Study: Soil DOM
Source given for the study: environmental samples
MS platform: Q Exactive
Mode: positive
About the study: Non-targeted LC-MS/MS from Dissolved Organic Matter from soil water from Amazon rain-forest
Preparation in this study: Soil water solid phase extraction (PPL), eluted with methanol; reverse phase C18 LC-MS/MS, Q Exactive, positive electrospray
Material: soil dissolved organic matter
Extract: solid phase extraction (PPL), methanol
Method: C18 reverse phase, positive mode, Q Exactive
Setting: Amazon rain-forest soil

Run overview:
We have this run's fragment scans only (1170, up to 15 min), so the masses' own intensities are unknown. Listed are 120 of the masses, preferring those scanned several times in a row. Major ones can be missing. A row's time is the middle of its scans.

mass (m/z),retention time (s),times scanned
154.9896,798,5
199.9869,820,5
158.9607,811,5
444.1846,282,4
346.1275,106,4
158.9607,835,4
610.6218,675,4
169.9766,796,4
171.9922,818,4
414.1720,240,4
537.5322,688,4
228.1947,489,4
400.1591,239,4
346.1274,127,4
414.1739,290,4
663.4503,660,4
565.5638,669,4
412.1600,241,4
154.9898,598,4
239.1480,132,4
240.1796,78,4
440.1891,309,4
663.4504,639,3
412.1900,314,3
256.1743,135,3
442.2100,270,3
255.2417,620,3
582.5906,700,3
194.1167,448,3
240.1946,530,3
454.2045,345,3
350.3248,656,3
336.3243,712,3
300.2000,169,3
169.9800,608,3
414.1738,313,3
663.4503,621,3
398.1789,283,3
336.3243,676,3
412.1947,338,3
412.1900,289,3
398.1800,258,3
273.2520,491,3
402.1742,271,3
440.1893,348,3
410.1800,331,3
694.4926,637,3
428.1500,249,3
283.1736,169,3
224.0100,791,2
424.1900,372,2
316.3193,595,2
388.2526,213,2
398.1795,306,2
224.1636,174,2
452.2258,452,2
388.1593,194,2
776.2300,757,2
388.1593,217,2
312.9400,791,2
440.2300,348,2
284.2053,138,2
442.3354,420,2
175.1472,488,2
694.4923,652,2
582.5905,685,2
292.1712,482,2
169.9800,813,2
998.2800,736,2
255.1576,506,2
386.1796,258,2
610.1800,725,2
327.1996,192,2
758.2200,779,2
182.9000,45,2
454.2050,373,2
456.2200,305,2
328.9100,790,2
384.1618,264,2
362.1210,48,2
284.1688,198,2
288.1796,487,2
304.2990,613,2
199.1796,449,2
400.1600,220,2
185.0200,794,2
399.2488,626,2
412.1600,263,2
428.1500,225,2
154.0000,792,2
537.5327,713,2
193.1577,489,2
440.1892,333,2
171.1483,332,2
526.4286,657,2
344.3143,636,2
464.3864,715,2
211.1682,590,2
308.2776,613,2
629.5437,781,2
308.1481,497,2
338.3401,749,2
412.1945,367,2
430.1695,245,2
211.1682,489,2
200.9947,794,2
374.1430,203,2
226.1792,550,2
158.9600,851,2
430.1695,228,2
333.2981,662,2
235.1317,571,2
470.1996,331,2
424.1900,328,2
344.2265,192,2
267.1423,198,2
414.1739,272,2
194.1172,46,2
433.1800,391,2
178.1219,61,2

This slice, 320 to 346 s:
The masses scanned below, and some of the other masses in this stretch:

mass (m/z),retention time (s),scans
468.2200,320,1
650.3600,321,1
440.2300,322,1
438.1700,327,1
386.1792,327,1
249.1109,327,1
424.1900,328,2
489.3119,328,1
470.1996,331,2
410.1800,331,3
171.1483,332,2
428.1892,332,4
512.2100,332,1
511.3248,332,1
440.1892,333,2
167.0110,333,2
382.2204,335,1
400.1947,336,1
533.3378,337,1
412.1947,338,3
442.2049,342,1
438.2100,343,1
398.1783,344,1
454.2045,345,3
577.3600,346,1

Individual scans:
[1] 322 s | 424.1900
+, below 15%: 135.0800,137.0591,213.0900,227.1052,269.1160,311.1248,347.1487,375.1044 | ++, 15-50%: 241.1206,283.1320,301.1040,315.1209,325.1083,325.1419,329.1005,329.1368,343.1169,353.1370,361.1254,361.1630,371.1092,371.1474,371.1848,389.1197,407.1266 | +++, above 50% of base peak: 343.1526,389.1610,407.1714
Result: Likely metal adduct ion.

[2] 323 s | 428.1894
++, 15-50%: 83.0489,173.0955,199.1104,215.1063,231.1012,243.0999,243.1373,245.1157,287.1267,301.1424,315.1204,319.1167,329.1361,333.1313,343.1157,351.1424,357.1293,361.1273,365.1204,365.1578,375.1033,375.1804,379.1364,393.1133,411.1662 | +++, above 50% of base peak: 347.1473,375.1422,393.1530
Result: Likely formula C20H26O9 ([M+NH4]+, ion C20H30NO9+).
Peak formulas, by exact mass:
393.1530 = C20H25O8+ (loss of H2O + NH3)
379.1364 = C19H23O8+
375.1422 = C20H23O7+ (loss of 2 H2O + NH3)
365.1578 = C19H25O7+ (loss of CH5NO2)
365.1204 = C18H21O8+
361.1273 = C19H21O7+
351.1424 = C18H23O7+ (loss of C2H7NO2)
347.1473 = C19H23O6+
343.1157 = C19H19O6+
333.1313 = C18H21O6+
329.1361 = C19H21O5+
319.1167 = C17H19O6+
315.1204 = C18H19O5+
301.1424 = C18H21O4+
287.1267 = C17H19O4+
245.1157 = C15H17O3+
243.1373 = C16H19O2+
231.1012 = C14H15O3+
215.1063 = C14H15O2+
199.1104 = C14H15O+
173.0955 = C12H13O+
83.0489 = C5H7O+

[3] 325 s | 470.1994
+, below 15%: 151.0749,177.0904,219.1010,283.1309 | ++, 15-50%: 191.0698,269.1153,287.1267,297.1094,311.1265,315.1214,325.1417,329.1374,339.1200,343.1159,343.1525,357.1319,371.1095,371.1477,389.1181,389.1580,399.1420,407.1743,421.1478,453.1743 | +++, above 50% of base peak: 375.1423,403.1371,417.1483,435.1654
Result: Likely formula C22H28O10 ([M+NH4]+, ion C22H32NO10+).
Peak formulas, by exact mass:
453.1743 = C22H29O10+ (loss of NH3)
421.1478 = C21H25O9+
403.1371 = C21H23O8+
399.1420 = C22H23O7+
389.1580 = C21H25O7+
375.1423 = C20H23O7+
371.1477 = C21H23O6+
371.1095 = C20H19O7+
357.1319 = C20H21O6+
343.1525 = C20H23O5+
343.1159 = C19H19O6+
339.1200 = C20H19O5+
329.1374 = C19H21O5+
325.1417 = C20H21O4+
311.1265 = C19H19O4+
287.1267 = C17H19O4+
219.1010 = C13H15O3+
191.0698 = C11H11O3+
177.0904 = C11H13O2+
151.0749 = C9H11O2+

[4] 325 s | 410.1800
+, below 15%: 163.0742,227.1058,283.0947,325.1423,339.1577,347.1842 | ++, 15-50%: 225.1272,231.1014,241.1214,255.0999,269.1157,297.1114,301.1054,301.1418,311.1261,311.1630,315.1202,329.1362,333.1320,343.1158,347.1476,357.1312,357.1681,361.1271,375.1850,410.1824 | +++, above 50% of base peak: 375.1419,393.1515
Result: Likely formula C20H24O8 ([M+NH4]+, ion C20H28NO8+).
Peak formulas, by exact mass:
410.1824 = C20H28NO8+ (precursor)
393.1515 = C20H25O8+ (loss of NH3)
375.1419 = C20H23O7+ (loss of H2O + NH3)
361.1271 = C19H21O7+
357.1312 = C20H21O6+ (loss of 2 H2O + NH3)
347.1476 = C19H23O6+ (loss of CH5NO2)
343.1158 = C19H19O6+
333.1320 = C18H21O6+ (loss of C2H7NO2)
329.1362 = C19H21O5+
315.1202 = C18H19O5+
311.1261 = C19H19O4+
301.1418 = C18H21O4+
301.1054 = C17H17O5+
297.1114 = C18H17O4+
283.0947 = C17H15O4+
269.1157 = C17H17O3+
241.1214 = C16H17O2+
231.1014 = C14H15O3+
227.1058 = C15H15O2+
225.1272 = C16H17O+
163.0742 = C10H11O2+

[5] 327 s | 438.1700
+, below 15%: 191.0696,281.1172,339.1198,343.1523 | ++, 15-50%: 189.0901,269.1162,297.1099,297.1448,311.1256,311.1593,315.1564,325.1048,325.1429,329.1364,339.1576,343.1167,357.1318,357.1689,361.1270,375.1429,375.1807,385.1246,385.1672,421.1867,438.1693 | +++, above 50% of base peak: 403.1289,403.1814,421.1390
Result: Not annotated.

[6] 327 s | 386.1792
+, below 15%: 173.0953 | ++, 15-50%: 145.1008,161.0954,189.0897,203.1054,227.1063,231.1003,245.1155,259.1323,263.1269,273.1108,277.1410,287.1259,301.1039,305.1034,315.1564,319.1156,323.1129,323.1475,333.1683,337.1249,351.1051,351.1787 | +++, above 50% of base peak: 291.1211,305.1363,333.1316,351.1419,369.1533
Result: Likely formula C18H24O8 ([M+NH4]+, ion C18H28NO8+).
Peak formulas, by exact mass:
369.1533 = C18H25O8+ (loss of NH3)
351.1419 = C18H23O7+ (loss of H2O + NH3)
333.1316 = C18H21O6+ (loss of 2 H2O + NH3)
323.1475 = C17H23O6+ (loss of CH5NO2)
319.1156 = C17H19O6+
305.1363 = C17H21O5+
291.1211 = C16H19O5+
287.1259 = C17H19O4+
273.1108 = C16H17O4+
263.1269 = C15H19O4+
259.1323 = C16H19O3+
245.1155 = C15H17O3+
227.1063 = C15H15O2+
203.1054 = C13H15O2+
189.0897 = C12H13O2+
173.0953 = C12H13O+
161.0954 = C11H13O+
145.1008 = C11H13+

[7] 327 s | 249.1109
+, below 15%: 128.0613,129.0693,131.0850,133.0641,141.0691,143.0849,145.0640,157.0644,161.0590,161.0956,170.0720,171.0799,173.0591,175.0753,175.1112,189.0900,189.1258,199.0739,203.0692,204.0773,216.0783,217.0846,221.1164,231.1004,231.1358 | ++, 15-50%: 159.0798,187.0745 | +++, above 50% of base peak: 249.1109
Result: The ion is C14H17O4+.
Peak formulas, by exact mass:
249.1109 = C14H17O4+ (precursor)
231.1004 = C14H15O3+ (loss of H2O)
221.1164 = C13H17O3+ (loss of CO)
217.0846 = C13H13O3+ (loss of CH4O)
204.0773 = C12H12O3+•
203.0692 = C12H11O3+ (loss of C2H6O)
199.0739 = C13H11O2+
189.0900 = C12H13O2+ (loss of C2H4O2)
187.0745 = C12H11O2+ (loss of C2H6O2)
175.1112 = C12H15O+ (loss of C2H2O3)
175.0753 = C11H11O2+ (loss of C3H6O2)
173.0591 = C11H9O2+ (loss of C3H8O2)
171.0799 = C12H11O+ (loss of C2H6O3)
170.0720 = C12H10O+•
161.0956 = C11H13O+ (loss of C3H4O3)
161.0590 = C10H9O2+ (loss of C4H8O2)
159.0798 = C11H11O+ (loss of C3H6O3)
157.0644 = C11H9O+ (loss of C3H8O3)
145.0640 = C10H9O+
143.0849 = C11H11+
141.0691 = C11H9+
133.0641 = C9H9O+
131.0850 = C10H11+
129.0693 = C10H9+
128.0613 = C10H8+•

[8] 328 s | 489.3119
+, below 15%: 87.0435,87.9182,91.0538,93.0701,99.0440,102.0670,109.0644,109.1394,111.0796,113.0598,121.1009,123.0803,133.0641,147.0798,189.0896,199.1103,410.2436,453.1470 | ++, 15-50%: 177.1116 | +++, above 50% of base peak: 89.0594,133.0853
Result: Small ions: 133.0853 C6H13O3+, 123.0803 C8H11O+, 121.1009 C9H13+, 109.0644 C7H9O+, 99.0440 C5H7O2+, 93.0701 C7H9+, 91.0538 C7H7+, 89.0594 C4H9O2+, 87.0435 C4H7O2+. Possible markers: 133.0853 (polyethylene glycol unit), 89.0594 (polyethylene glycol unit).

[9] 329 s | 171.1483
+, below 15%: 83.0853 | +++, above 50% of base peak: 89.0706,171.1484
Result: Likely formula C9H18N2O ([M+H]+, ion C9H19N2O+).
Peak formulas, by exact mass:
171.1484 = C9H19N2O+ (precursor)
89.0706 = C3H9N2O+ (loss of C6H10)
83.0853 = C6H11+ (loss of C3H8N2O)
Possible structures for C9H18N2O [M+H]+ (probability):
2-amino-N-cyclohexylpropanamide, CC(N)C(=O)NC1CCCCC1: 0.08
2-(methylamino)-N-(1-methylcyclopentyl)acetamide, CNCC(=O)NC1(C)CCCC1: 0.04
1-Cyclohexyl-3-ethylurea, CCNC(=O)NC1CCCCC1: 0.04
not listed: 0.84

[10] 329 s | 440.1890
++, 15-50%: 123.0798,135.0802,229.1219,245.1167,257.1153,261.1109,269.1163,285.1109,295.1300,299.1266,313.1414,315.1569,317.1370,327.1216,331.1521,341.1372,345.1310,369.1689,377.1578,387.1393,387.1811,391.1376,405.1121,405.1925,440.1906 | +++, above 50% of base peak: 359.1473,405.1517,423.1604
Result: Likely formula C21H26O9 ([M+NH4]+, ion C21H30NO9+).
Peak formulas, by exact mass:
440.1906 = C21H30NO9+ (precursor)
405.1517 = C21H25O8+ (loss of H2O + NH3)
391.1376 = C20H23O8+
377.1578 = C20H25O7+ (loss of CH5NO2)
359.1473 = C20H23O6+
345.1310 = C19H21O6+
341.1372 = C20H21O5+
331.1521 = C19H23O5+
327.1216 = C19H19O5+
317.1370 = C18H21O5+
315.1569 = C19H23O4+
313.1414 = C19H21O4+
299.1266 = C18H19O4+
261.1109 = C15H17O4+
257.1153 = C16H17O3+
245.1167 = C15H17O3+
229.1219 = C15H17O2+
135.0802 = C9H11O+
123.0798 = C8H11O+

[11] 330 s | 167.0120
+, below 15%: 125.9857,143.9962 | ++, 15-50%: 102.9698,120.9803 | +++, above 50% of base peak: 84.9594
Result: Likely inorganic or metal-containing ion.

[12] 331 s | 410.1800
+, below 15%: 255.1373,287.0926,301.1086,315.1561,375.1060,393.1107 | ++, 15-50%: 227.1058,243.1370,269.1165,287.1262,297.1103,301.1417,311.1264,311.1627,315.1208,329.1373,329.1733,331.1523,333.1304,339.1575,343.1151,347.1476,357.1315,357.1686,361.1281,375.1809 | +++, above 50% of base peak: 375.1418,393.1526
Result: Likely formula C20H24O8 ([M+NH4]+, ion C20H28NO8+).
Peak formulas, by exact mass:
393.1526 = C20H25O8+ (loss of NH3)
375.1418 = C20H23O7+ (loss of H2O + NH3)
361.1281 = C19H21O7+
357.1315 = C20H21O6+ (loss of 2 H2O + NH3)
347.1476 = C19H23O6+ (loss of CH5NO2)
343.1151 = C19H19O6+
331.1523 = C19H23O5+ (loss of CH5NO3)
329.1373 = C19H21O5+
315.1208 = C18H19O5+
311.1264 = C19H19O4+
301.1417 = C18H21O4+
297.1103 = C18H17O4+
287.1262 = C17H19O4+
269.1165 = C17H17O3+
255.1373 = C17H19O2+
243.1370 = C16H19O2+
227.1058 = C15H15O2+

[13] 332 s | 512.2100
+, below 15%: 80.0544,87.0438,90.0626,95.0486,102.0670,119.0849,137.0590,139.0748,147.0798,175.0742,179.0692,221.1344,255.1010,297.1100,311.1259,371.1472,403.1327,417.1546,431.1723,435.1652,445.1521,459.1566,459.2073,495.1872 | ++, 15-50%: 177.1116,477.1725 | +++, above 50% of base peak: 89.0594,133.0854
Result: Likely formula C24H30O11 ([M+NH4]+, ion C24H34NO11+).
Peak formulas, by exact mass:
477.1725 = C24H29O10+ (loss of H2O + NH3)
371.1472 = C21H23O6+
255.1010 = C16H15O3+
179.0692 = C10H11O3+
177.1116 = C8H17O4+
175.0742 = C11H11O2+
147.0798 = C10H11O+
139.0748 = C8H11O2+
137.0590 = C8H9O2+
133.0854 = C6H13O3+
119.0849 = C9H11+
95.0486 = C6H7O+
89.0594 = C4H9O2+
87.0438 = C4H7O2+

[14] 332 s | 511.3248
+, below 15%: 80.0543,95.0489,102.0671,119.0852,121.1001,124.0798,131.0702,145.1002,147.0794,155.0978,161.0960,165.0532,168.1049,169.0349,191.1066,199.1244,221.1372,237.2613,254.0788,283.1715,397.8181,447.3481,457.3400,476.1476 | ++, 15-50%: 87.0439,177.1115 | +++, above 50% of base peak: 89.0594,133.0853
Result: Tentative formulas, best first: C28H47O8+, score 0.62. If right, neutral C28H46O8, [M+H]+. Small ions: 133.0853 C6H13O3+, 89.0594 C4H9O2+, 87.0439 C4H7O2+. Possible markers: 133.0853 (polyethylene glycol unit), 89.0594 (polyethylene glycol unit).

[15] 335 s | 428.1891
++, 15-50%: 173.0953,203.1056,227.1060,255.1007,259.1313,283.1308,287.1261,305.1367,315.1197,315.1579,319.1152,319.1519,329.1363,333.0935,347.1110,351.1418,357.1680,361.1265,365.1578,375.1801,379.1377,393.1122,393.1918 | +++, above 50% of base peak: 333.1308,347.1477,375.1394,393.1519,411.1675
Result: Likely formula C20H26O9 ([M+NH4]+, ion C20H30NO9+).
Peak formulas, by exact mass:
393.1519 = C20H25O8+ (loss of H2O + NH3)
379.1377 = C19H23O8+
365.1578 = C19H25O7+ (loss of CH5NO2)
361.1265 = C19H21O7+
351.1418 = C18H23O7+ (loss of C2H7NO2)
347.1477 = C19H23O6+
347.1110 = C18H19O7+
333.1308 = C18H21O6+
329.1363 = C19H21O5+
319.1519 = C18H23O5+
319.1152 = C17H19O6+
315.1579 = C19H23O4+
305.1367 = C17H21O5+
287.1261 = C17H19O4+
283.1308 = C18H19O3+
259.1313 = C16H19O3+
227.1060 = C15H15O2+
203.1056 = C13H15O2+
173.0953 = C12H13O+

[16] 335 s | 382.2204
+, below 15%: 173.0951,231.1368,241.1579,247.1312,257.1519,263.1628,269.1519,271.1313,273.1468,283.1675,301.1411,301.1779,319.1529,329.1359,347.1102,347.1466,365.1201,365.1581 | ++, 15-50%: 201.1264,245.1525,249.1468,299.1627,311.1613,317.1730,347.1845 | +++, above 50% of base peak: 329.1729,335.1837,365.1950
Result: Likely formula C20H28O6 ([M+NH4]+, ion C20H32NO6+).
Peak formulas, by exact mass:
365.1950 = C20H29O6+ (loss of NH3)
347.1845 = C20H27O5+ (loss of H2O + NH3)
335.1837 = C19H27O5+ (loss of CH5NO)
329.1729 = C20H25O4+ (loss of 2 H2O + NH3)
319.1529 = C18H23O5+
317.1730 = C19H25O4+
301.1779 = C19H25O3+
301.1411 = C18H21O4+
299.1627 = C19H23O3+
283.1675 = C19H23O2+
273.1468 = C17H21O3+
271.1313 = C17H19O3+
269.1519 = C18H21O2+
263.1628 = C16H23O3+
257.1519 = C17H21O2+
249.1468 = C15H21O3+
247.1312 = C15H19O3+
245.1525 = C16H21O2+
241.1579 = C17H21O+
231.1368 = C15H19O2+
201.1264 = C14H17O+
173.0951 = C12H13O+

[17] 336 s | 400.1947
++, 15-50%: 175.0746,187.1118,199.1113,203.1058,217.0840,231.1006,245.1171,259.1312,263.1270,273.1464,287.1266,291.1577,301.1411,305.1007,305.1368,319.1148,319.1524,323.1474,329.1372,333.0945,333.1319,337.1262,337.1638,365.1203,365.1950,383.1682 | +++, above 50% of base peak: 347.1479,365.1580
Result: Likely formula C19H26O8 ([M+NH4]+, ion C19H30NO8+).
Peak formulas, by exact mass:
383.1682 = C19H27O8+ (loss of NH3)
365.1580 = C19H25O7+ (loss of H2O + NH3)
347.1479 = C19H23O6+ (loss of 2 H2O + NH3)
337.1638 = C18H25O6+ (loss of CH5NO2)
337.1262 = C17H21O7+
333.1319 = C18H21O6+
329.1372 = C19H21O5+
323.1474 = C17H23O6+ (loss of C2H7NO2)
319.1524 = C18H23O5+
305.1368 = C17H21O5+
305.1007 = C16H17O6+
301.1411 = C18H21O4+
291.1577 = C17H23O4+
287.1266 = C17H19O4+
273.1464 = C17H21O3+
263.1270 = C15H19O4+
259.1312 = C16H19O3+
203.1058 = C13H15O2+
199.1113 = C14H15O+
187.1118 = C13H15O+
175.0746 = C11H11O2+

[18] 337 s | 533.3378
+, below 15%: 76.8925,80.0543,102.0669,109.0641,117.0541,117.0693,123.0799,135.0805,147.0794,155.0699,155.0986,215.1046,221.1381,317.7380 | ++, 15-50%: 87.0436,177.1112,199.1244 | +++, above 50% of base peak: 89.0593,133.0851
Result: Small ions: 133.0851 C6H13O3+, 123.0799 C8H11O+, 89.0593 C4H9O2+, 87.0436 C4H7O2+. Possible markers: 133.0851 (polyethylene glycol unit), 89.0593 (polyethylene glycol unit).

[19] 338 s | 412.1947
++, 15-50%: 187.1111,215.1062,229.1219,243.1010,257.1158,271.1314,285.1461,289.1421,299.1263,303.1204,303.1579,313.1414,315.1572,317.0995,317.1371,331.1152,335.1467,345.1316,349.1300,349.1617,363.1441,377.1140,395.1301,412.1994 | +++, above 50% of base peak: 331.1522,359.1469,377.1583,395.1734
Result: Likely formula C20H26O8 ([M+NH4]+, ion C20H30NO8+).
Peak formulas, by exact mass:
412.1994 = C20H30NO8+ (precursor)
377.1583 = C20H25O7+ (loss of H2O + NH3)
359.1469 = C20H23O6+ (loss of 2 H2O + NH3)
349.1617 = C19H25O6+ (loss of CH5NO2)
345.1316 = C19H21O6+
335.1467 = C18H23O6+ (loss of C2H7NO2)
331.1522 = C19H23O5+
331.1152 = C18H19O6+
317.1371 = C18H21O5+
317.0995 = C17H17O6+
315.1572 = C19H23O4+
313.1414 = C19H21O4+
303.1579 = C18H23O4+
303.1204 = C17H19O5+
299.1263 = C18H19O4+
289.1421 = C17H21O4+
271.1314 = C17H19O3+
229.1219 = C15H17O2+
215.1062 = C14H15O2+
187.1111 = C13H15O+

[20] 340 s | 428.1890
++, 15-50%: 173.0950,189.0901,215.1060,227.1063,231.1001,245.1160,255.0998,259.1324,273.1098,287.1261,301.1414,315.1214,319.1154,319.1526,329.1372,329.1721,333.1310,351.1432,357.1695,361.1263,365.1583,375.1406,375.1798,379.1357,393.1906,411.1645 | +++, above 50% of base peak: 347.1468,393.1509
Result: Likely formula C20H26O9 ([M+NH4]+, ion C20H30NO9+).
Peak formulas, by exact mass:
411.1645 = C20H27O9+ (loss of NH3)
379.1357 = C19H23O8+
365.1583 = C19H25O7+ (loss of CH5NO2)
361.1263 = C19H21O7+
351.1432 = C18H23O7+ (loss of C2H7NO2)
347.1468 = C19H23O6+
333.1310 = C18H21O6+
329.1372 = C19H21O5+
319.1526 = C18H23O5+
319.1154 = C17H19O6+
315.1214 = C18H19O5+
301.1414 = C18H21O4+
287.1261 = C17H19O4+
259.1324 = C16H19O3+
245.1160 = C15H17O3+
231.1001 = C14H15O3+
227.1063 = C15H15O2+
215.1060 = C14H15O2+
189.0901 = C12H13O2+
173.0950 = C12H13O+

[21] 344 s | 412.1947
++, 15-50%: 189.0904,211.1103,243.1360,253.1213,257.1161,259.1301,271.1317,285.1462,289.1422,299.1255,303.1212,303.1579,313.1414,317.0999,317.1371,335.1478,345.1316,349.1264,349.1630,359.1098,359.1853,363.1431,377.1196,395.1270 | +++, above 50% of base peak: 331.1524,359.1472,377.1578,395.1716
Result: Likely formula C20H26O8 ([M+NH4]+, ion C20H30NO8+).
Peak formulas, by exact mass:
377.1578 = C20H25O7+ (loss of H2O + NH3)
363.1431 = C19H23O7+
359.1472 = C20H23O6+ (loss of 2 H2O + NH3)
349.1630 = C19H25O6+ (loss of CH5NO2)
349.1264 = C18H21O7+
345.1316 = C19H21O6+
335.1478 = C18H23O6+ (loss of C2H7NO2)
331.1524 = C19H23O5+
317.1371 = C18H21O5+
317.0999 = C17H17O6+
313.1414 = C19H21O4+
303.1579 = C18H23O4+
303.1212 = C17H19O5+
299.1255 = C18H19O4+
289.1422 = C17H21O4+
285.1462 = C18H21O3+
271.1317 = C17H19O3+
253.1213 = C17H17O2+
243.1360 = C16H19O2+
211.1103 = C15H15O+
189.0904 = C12H13O2+

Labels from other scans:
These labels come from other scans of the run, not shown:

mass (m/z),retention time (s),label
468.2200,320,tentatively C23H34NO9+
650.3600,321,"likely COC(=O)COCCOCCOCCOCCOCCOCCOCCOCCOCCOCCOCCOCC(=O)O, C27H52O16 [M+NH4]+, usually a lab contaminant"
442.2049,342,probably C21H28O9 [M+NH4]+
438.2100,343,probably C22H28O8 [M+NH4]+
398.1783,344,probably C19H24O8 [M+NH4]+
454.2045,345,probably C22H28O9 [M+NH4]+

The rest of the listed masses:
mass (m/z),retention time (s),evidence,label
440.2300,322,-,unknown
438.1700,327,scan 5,unknown
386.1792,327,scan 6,probably C18H24O8 [M+NH4]+
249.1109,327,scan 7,C14H17O4+
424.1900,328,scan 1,probably a metal adduct ion
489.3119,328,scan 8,unknown
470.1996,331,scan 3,probably C22H28O10 [M+NH4]+
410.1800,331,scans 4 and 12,probably C20H24O8 [M+NH4]+
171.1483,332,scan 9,probably C9H18N2O [M+H]+
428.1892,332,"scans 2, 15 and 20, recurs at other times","probably C20H26O9 [M+NH4]+ (perhaps background, or a peak's tail)"
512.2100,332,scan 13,probably C24H30O11 [M+NH4]+
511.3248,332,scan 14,unknown
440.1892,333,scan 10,probably C21H26O9 [M+NH4]+
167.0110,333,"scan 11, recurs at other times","probably an inorganic or metal-containing ion (perhaps background, or a peak's tail)"
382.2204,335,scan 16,probably C20H28O6 [M+NH4]+
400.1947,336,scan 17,probably C19H26O8 [M+NH4]+
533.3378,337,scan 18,unknown
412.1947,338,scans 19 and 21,probably C20H26O8 [M+NH4]+
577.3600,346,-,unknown